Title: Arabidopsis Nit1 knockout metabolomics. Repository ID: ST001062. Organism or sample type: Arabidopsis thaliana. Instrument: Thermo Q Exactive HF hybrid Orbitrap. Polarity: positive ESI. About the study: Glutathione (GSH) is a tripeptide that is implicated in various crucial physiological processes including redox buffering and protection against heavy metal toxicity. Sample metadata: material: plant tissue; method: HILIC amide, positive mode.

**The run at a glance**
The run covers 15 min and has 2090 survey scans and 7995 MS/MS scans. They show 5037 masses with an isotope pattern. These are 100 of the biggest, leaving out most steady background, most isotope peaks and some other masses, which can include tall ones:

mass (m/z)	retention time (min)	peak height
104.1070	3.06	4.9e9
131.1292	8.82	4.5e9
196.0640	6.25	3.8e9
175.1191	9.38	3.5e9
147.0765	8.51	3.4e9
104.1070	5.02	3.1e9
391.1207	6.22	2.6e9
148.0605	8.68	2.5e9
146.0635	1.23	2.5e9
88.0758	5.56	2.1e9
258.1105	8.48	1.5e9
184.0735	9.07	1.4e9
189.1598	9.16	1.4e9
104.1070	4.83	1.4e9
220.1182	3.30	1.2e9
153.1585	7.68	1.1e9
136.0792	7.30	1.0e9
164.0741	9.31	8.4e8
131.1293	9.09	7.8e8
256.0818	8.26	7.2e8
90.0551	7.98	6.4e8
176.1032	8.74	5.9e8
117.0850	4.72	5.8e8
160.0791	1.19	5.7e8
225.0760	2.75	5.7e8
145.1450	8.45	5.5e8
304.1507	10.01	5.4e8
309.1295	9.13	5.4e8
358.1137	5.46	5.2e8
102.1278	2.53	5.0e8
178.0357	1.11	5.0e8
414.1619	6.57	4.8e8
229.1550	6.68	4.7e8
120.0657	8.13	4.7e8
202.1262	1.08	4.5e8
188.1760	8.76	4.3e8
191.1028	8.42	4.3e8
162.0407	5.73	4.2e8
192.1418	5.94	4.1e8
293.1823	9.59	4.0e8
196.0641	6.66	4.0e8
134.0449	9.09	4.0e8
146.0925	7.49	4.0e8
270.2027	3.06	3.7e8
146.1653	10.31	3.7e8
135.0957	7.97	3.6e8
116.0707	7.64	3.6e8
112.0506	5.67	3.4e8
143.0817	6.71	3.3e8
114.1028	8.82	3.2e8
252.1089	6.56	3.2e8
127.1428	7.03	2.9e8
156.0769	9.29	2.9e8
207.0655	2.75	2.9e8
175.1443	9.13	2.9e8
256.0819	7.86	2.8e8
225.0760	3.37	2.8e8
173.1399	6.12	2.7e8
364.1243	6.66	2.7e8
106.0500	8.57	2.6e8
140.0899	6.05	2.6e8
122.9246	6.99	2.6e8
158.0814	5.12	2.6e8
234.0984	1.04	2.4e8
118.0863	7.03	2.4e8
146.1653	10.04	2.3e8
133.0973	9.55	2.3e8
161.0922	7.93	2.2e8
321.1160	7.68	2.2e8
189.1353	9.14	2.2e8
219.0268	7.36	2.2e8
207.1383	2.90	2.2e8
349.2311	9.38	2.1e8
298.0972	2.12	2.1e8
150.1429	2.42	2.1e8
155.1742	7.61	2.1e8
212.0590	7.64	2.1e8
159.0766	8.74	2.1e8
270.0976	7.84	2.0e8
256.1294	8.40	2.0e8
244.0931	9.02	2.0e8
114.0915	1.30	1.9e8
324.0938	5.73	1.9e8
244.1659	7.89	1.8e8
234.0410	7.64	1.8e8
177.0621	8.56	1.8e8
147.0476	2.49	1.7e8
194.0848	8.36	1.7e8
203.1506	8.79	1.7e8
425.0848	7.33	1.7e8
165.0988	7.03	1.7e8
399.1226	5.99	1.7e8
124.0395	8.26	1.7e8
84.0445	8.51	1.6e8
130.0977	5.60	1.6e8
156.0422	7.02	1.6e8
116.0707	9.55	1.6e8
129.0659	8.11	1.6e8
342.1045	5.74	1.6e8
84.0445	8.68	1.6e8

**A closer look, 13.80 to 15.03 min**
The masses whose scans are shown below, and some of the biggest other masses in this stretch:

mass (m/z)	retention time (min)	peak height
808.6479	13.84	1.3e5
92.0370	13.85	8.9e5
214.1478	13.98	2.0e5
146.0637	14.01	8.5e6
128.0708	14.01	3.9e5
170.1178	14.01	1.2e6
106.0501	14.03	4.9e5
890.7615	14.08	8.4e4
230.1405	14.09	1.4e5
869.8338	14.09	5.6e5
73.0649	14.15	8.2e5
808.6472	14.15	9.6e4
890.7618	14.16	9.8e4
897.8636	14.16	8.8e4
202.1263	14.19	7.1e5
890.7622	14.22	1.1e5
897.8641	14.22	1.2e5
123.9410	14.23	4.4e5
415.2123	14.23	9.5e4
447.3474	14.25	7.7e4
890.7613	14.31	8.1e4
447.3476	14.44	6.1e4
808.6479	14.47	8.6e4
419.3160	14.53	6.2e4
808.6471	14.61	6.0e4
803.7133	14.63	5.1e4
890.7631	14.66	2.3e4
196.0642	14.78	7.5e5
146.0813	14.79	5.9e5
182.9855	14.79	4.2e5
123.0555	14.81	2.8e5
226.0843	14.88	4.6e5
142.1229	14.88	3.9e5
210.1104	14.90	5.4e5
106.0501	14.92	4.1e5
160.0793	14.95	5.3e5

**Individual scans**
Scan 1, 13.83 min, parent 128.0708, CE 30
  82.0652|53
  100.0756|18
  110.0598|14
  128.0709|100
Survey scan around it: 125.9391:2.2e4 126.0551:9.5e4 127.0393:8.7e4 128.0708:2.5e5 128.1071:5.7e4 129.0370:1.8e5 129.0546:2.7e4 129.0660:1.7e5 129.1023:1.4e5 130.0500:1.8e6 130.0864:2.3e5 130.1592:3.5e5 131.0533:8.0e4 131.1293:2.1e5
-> The ion is C6H10NO2+.
Peak formulas, by exact mass:
- 82.0652 = C5H8N+ (CH2O2 lost)
- 100.0756 = C5H10NO+ (CO lost)
- 110.0598 = C6H8NO+ (H2O lost)
- 128.0709 = C6H10NO2+ (precursor)

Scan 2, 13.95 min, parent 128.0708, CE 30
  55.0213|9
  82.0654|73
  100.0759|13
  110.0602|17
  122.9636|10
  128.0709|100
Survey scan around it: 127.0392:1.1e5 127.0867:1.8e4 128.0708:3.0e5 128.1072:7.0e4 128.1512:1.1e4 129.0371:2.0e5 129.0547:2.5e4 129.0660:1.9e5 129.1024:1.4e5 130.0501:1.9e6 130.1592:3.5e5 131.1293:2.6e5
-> Ion C6H10NO2+, likely [M+H]+ of C6H9NO2; structure open.
Peak formulas, by exact mass:
- 82.0654 = C5H8N+ (CH2O2 lost)
- 100.0759 = C5H10NO+ (CO lost)
- 110.0602 = C6H8NO+ (H2O lost)
- 128.0709 = C6H10NO2+ (precursor)

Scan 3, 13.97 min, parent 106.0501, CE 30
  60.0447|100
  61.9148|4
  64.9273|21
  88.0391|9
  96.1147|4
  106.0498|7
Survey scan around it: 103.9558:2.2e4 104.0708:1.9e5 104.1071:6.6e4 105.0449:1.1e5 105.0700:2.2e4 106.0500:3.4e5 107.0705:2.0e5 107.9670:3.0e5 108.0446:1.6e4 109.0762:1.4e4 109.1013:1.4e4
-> The ion is C3H8NO3+.
Peak formulas, by exact mass:
- 60.0447 = C2H6NO+ (CH2O2 lost)
- 88.0391 = C3H6NO2+ (H2O lost)
- 106.0498 = C3H8NO3+ (precursor)

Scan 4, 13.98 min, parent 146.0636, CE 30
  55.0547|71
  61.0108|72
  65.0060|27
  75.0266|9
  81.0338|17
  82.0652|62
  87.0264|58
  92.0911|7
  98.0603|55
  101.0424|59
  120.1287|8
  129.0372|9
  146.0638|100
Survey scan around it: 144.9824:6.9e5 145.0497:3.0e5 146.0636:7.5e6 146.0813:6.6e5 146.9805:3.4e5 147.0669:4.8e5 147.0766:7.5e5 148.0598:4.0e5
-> The ion is C6H12NOS+. Likely class: Sulfoxides.
Peak formulas, by exact mass:
- 55.0547 = C4H7+ (C2H5NOS lost)
- 61.0108 = C2H5S+ (C4H7NO lost)
- 65.0060 = CH5OS+ (C5H7N lost)
- 75.0266 = C3H7S+ (C3H5NO lost)
- 81.0338 = C5H5O+
- 82.0652 = C5H8N+ (CH4OS lost)
- 87.0264 = C4H7S+ (C2H5NO lost)
- 98.0603 = C5H8NO+ (CH4S lost)
- 101.0424 = C5H9S+ (CH3NO lost)
- 129.0372 = C6H9OS+ (NH3 lost)
- 146.0638 = C6H12NOS+ (precursor)

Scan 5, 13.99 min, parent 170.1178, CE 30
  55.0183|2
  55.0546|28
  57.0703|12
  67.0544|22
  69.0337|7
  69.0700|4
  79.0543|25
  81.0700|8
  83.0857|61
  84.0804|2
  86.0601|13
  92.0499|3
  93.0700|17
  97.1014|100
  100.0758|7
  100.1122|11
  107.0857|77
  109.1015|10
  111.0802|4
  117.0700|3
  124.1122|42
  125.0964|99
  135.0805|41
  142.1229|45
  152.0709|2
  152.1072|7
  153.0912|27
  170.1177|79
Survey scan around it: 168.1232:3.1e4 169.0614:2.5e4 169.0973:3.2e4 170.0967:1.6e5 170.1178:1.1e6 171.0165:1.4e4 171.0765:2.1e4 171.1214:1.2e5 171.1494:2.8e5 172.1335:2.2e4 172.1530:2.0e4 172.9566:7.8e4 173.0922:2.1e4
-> The ion is C9H16NO2+.
Peak formulas, by exact mass:
- 55.0546 = C4H7+ (C5H9NO2 lost)
- 57.0703 = C4H9+ (C5H7NO2 lost)
- 67.0544 = C5H7+ (C4H9NO2 lost)
- 69.0337 = C4H5O+ (C5H11NO lost)
- 69.0700 = C5H9+ (C4H7NO2 lost)
- 79.0543 = C6H7+ (C3H9NO2 lost)
- 81.0700 = C6H9+ (C3H7NO2 lost)
- 83.0857 = C6H11+ (C3H5NO2 lost)
- 86.0601 = C4H8NO+ (C5H8O lost)
- 93.0700 = C7H9+ (C2H7NO2 lost)
- 97.1014 = C7H13+ (C2H3NO2 lost)
- 100.0758 = C5H10NO+ (C4H6O lost)
- 100.1122 = C6H14N+ (C3H2O2 lost)
- 107.0857 = C8H11+ (CH5NO2 lost)
- 109.1015 = C8H13+ (CH3NO2 lost)
- 111.0802 = C7H11O+ (C2H5NO lost)
- 124.1122 = C8H14N+ (CH2O2 lost)
- 125.0964 = C8H13O+ (CH3NO lost)
- 135.0805 = C9H11O+ (H2O + NH3 lost)
- 142.1229 = C8H16NO+ (CO lost)
- 152.1072 = C9H14NO+ (H2O lost)
- 153.0912 = C9H13O2+ (NH3 lost)
- 170.1177 = C9H16NO2+ (precursor)

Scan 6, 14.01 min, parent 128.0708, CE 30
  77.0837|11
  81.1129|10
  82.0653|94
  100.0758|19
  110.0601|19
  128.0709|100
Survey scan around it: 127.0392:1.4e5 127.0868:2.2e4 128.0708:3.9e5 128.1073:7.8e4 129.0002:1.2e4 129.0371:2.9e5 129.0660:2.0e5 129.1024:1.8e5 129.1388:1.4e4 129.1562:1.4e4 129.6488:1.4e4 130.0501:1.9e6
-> Ion C6H10NO2+, likely [M+H]+ of C6H9NO2; structure open.
Peak formulas, by exact mass:
- 82.0653 = C5H8N+ (CH2O2 lost)
- 100.0758 = C5H10NO+ (CO lost)
- 110.0601 = C6H8NO+ (H2O lost)
- 128.0709 = C6H10NO2+ (precursor)

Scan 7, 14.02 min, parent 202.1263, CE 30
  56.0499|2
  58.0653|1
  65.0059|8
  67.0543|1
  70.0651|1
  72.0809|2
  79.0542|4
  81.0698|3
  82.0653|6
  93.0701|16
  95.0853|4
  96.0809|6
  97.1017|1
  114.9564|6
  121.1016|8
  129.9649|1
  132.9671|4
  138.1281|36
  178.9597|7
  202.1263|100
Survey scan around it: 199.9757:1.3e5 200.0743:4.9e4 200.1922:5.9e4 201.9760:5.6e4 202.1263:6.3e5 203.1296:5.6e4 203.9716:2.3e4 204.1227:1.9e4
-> [M+H]+ of C10H19NOS. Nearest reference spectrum 9-methanesulfinylnonanenitrile, CS(=O)CCCCCCCCC#N; the fit is partial, so an isomer is as likely.
Peak formulas, by exact mass:
- 79.0542 = C6H7+
- 81.0698 = C6H9+ (C4H11NOS lost)
- 82.0653 = C5H8N+ (C5H12OS lost)
- 93.0701 = C7H9+
- 95.0853 = C7H11+ (C3H9NOS lost)
- 96.0809 = C6H10N+ (C4H10OS lost)
- 121.1016 = C9H13+
- 138.1281 = C9H16N+ (CH4OS lost)
- 202.1263 = C10H20NOS+ (precursor)

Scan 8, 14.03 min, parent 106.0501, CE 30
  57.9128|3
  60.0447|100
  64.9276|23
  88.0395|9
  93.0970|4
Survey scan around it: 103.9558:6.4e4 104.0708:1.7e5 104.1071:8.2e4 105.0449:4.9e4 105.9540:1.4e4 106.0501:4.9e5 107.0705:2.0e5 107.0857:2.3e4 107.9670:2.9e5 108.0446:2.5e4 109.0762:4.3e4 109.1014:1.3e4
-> The ion is C3H8NO3+. Likely class: Carboxylic acids and derivatives.
Peak formulas, by exact mass:
- 60.0447 = C2H6NO+ (CH2O2 lost)
- 88.0395 = C3H6NO2+ (H2O lost)

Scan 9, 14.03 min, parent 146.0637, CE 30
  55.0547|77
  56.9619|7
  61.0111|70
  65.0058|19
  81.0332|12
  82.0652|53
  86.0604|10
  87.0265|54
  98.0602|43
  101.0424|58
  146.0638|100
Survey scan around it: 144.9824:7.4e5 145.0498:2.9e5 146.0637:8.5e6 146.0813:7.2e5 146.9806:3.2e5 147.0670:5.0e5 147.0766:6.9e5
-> The ion is C6H12NOS+. Likely class: Sulfoxides.
Peak formulas, by exact mass:
- 55.0547 = C4H7+ (C2H5NOS lost)
- 61.0111 = C2H5S+ (C4H7NO lost)
- 65.0058 = CH5OS+ (C5H7N lost)
- 81.0332 = C5H5O+
- 82.0652 = C5H8N+ (CH4OS lost)
- 86.0604 = C4H8NO+ (C2H4S lost)
- 87.0265 = C4H7S+ (C2H5NO lost)
- 98.0602 = C5H8NO+ (CH4S lost)
- 101.0424 = C5H9S+ (CH3NO lost)
- 146.0638 = C6H12NOS+ (precursor)

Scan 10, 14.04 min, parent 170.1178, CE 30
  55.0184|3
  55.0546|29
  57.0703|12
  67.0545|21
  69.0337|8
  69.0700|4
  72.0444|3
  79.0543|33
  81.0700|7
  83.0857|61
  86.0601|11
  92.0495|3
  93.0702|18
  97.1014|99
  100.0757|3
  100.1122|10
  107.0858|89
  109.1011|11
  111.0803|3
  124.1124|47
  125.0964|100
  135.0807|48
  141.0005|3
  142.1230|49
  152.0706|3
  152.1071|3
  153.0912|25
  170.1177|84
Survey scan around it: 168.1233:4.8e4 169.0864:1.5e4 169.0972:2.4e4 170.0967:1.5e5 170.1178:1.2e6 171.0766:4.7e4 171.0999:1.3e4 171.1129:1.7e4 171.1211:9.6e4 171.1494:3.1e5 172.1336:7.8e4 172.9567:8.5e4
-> The ion is C9H16NO2+.
Peak formulas, by exact mass:
- 55.0546 = C4H7+ (C5H9NO2 lost)
- 57.0703 = C4H9+ (C5H7NO2 lost)
- 67.0545 = C5H7+ (C4H9NO2 lost)
- 69.0337 = C4H5O+ (C5H11NO lost)
- 79.0543 = C6H7+ (C3H9NO2 lost)
- 81.0700 = C6H9+ (C3H7NO2 lost)
- 83.0857 = C6H11+ (C3H5NO2 lost)
- 86.0601 = C4H8NO+ (C5H8O lost)
- 93.0702 = C7H9+ (C2H7NO2 lost)
- 97.1014 = C7H13+ (C2H3NO2 lost)
- 100.1122 = C6H14N+ (C3H2O2 lost)
- 107.0858 = C8H11+ (CH5NO2 lost)
- 109.1011 = C8H13+ (CH3NO2 lost)
- 124.1124 = C8H14N+ (CH2O2 lost)
- 125.0964 = C8H13O+ (CH3NO lost)
- 135.0807 = C9H11O+ (H2O + NH3 lost)
- 142.1230 = C8H16NO+ (CO lost)
- 153.0912 = C9H13O2+ (NH3 lost)
- 170.1177 = C9H16NO2+ (precursor)

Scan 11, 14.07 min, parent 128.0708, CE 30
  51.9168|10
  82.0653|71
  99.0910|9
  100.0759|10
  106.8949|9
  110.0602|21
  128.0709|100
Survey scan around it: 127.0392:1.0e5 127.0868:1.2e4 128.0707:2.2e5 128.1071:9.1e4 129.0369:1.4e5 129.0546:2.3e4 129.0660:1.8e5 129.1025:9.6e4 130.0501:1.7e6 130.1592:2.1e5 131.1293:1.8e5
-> The ion is C6H10NO2+.
Peak formulas, by exact mass:
- 82.0653 = C5H8N+ (CH2O2 lost)
- 100.0759 = C5H10NO+ (CO lost)
- 110.0602 = C6H8NO+ (H2O lost)
- 128.0709 = C6H10NO2+ (precursor)

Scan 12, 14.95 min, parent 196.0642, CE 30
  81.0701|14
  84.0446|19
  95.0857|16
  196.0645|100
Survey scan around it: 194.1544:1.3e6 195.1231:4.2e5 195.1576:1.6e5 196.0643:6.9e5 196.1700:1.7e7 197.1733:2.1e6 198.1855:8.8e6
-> Ion C6H14NO4S+, likely [M+H]+ of C6H13NO4S; structure open. This scan alone may not settle the call. The spectrum may be mixed.
Peak formulas, by exact mass:
- 81.0701 = C6H9+
- 84.0446 = C4H6NO+
- 196.0645 = C6H14NO4S+ (precursor)
Ranked candidates for C6H13NO4S [M+H]+:
- MES, O=S(=O)(O)CCN1CCOCC1, p=0.10
- none of these, p=0.90

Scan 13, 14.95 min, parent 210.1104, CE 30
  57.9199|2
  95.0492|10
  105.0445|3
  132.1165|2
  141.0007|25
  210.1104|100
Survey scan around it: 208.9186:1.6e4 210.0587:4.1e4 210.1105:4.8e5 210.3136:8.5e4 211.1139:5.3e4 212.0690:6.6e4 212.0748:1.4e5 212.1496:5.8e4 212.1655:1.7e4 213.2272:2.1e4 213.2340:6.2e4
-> The ion is C9H17NNaO3+. Another ion of the same compound would help confirm this.

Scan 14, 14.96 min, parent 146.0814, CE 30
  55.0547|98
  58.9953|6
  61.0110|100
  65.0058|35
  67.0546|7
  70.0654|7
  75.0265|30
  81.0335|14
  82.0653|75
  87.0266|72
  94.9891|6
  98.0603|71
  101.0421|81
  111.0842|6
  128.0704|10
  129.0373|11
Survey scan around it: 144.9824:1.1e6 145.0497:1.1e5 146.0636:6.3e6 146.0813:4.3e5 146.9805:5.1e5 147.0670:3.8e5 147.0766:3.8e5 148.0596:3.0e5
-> The ion is C6H12NO3+. The spectrum may be mixed.

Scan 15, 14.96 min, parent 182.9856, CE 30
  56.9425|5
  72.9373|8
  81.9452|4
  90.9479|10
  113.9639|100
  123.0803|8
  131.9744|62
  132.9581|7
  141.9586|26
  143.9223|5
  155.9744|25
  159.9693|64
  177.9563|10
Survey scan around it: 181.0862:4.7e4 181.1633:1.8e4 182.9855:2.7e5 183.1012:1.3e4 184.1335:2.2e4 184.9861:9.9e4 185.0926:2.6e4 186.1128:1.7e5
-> Reads as inorganic or metal-containing ion.

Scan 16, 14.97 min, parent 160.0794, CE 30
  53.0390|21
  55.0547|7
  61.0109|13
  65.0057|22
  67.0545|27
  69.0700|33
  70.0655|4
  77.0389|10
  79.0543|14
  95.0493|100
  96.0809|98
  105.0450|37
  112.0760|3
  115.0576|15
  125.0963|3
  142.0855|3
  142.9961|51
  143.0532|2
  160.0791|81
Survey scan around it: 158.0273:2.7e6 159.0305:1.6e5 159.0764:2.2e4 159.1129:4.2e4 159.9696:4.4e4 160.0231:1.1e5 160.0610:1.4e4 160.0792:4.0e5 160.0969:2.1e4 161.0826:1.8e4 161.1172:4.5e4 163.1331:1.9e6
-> Tentatively 6-methylsulfinylhexanenitrile, C[S+]([O-])CCCCCC#N (C7H13NOS, [M+H]+).
Peak formulas, by exact mass:
- 53.0390 = C4H5+ (C3H9NOS lost)
- 55.0547 = C4H7+ (C3H7NOS lost)
- 61.0109 = C2H5S+ (C5H9NO lost)
- 65.0057 = CH5OS+ (C6H9N lost)
- 67.0545 = C5H7+ (C2H7NOS lost)
- 69.0700 = C5H9+ (C2H5NOS lost)
- 77.0389 = C6H5+
- 79.0543 = C6H7+
- 95.0493 = C6H7O+
- 96.0809 = C6H10N+ (CH4OS lost)
- 115.0576 = C6H11S+ (CH3NO lost)
- 160.0791 = C7H14NOS+ (precursor)
Ranked candidates for C7H13NOS [M+H]+:
- 6-methylsulfinylhexanenitrile, C[S+]([O-])CCCCCC#N, p=0.52
- 6-(methylthio)hexanenitrile oxide, CSCCCCCC#[N+][O-], p=0.07
- none of these, p=0.41

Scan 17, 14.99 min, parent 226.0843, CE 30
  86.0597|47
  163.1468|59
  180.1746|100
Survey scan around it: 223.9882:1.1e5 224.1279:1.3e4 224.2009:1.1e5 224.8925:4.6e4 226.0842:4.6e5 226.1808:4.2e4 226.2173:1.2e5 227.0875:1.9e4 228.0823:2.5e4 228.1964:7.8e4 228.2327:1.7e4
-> The ion is C9H17KNO3+. Another ion of the same compound would help confirm this.

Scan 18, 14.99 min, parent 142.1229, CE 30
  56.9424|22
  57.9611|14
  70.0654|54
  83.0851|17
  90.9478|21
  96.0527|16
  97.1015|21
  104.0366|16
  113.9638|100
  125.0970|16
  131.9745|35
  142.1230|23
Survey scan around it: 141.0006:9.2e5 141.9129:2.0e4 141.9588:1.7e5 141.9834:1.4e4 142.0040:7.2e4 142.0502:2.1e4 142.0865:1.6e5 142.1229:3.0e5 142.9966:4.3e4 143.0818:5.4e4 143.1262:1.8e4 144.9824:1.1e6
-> Tentative composition C8H16NO+. Much of the strong signal is not assigned to this ion. The spectrum may be mixed.

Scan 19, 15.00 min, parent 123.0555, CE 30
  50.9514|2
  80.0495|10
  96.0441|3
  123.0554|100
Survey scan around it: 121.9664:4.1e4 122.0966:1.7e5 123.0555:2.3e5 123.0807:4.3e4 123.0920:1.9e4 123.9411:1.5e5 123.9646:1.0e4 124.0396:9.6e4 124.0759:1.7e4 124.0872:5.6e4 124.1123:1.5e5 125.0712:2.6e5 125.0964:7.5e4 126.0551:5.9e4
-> Ion C6H7N2O+, likely [M+H]+ of C6H6N2O; structure open.
Peak formulas, by exact mass:
- 80.0495 = C5H6N+ (HNCO lost)
- 96.0441 = C5H6NO+ (HCN lost)
- 123.0554 = C6H7N2O+ (precursor)
Ranked candidates for C6H6N2O [M+H]+:
- Nicotinamide, NC(=O)c1cccnc1, p=0.48
- Isonicotinamide, NC(=O)c1ccncc1, p=0.18
- 4H-pyrrolo[1,2-e][1,2,5]oxadiazine, C1=NOc2cccn2C1, p=0.03
- none of these, p=0.31

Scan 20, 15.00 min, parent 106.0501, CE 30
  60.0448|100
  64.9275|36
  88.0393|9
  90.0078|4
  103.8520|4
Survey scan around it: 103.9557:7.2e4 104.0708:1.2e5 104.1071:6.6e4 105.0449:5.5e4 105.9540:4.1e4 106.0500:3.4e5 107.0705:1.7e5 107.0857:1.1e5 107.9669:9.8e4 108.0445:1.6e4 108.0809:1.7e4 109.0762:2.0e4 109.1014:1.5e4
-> Tentatively SERINE, NC(CO)C(=O)O (C3H7NO3, [M+H]+). Likely class: Carboxylic acids and derivatives.
Peak formulas, by exact mass:
- 60.0448 = C2H6NO+ (CH2O2 lost)
- 88.0393 = C3H6NO2+ (H2O lost)
Ranked candidates for C3H7NO3 [M+H]+:
- SERINE, NC(CO)C(=O)O, p=0.61
- none of these, p=0.39

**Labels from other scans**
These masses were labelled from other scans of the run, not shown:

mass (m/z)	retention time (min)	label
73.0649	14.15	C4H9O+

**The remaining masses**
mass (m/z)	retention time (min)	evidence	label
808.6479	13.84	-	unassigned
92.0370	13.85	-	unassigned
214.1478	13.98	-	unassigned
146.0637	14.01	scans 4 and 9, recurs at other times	C6H12NOS+ (perhaps background, or a peak's tail)
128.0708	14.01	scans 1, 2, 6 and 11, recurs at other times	probably C6H9NO2 [M+H]+ (perhaps background, or a peak's tail)
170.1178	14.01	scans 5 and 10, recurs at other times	C9H16NO2+ (perhaps background, or a peak's tail)
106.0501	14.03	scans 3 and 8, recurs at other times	C3H8NO3+ (perhaps background, or a peak's tail)
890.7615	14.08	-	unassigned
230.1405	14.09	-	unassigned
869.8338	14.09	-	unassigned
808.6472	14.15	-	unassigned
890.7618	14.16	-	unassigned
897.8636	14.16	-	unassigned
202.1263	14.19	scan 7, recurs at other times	tentatively 9-methanesulfinylnonanenitrile or an isomer, C10H19NOS [M+H]+ (perhaps background, or a peak's tail)
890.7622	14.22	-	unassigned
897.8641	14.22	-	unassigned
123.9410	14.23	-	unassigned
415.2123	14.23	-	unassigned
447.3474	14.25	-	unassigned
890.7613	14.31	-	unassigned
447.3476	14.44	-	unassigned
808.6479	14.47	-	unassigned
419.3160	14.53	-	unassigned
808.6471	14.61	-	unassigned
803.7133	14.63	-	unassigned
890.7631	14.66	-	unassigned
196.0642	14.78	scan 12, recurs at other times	probably C6H13NO4S [M+H]+ (the spectrum may be mixed) (perhaps background, or a peak's tail)
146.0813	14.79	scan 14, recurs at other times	probably C6H12NO3+ (the spectrum may be mixed) (perhaps background, or a peak's tail)
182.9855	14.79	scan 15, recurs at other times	probably an inorganic or metal-containing ion (perhaps background, or a peak's tail)
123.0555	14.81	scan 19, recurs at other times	probably C6H6N2O [M+H]+ (perhaps background, or a peak's tail)
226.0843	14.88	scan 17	probably C9H17KNO3+
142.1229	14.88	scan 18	tentatively C8H16NO+ (the spectrum may be mixed)
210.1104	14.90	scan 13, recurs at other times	probably C9H17NNaO3+ (perhaps background, or a peak's tail)
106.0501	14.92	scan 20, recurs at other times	tentatively SERINE, C3H7NO3 [M+H]+ (perhaps background, or a peak's tail)
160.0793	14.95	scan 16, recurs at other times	tentatively 6-methylsulfinylhexanenitrile, C7H13NOS [M+H]+ (perhaps background, or a peak's tail)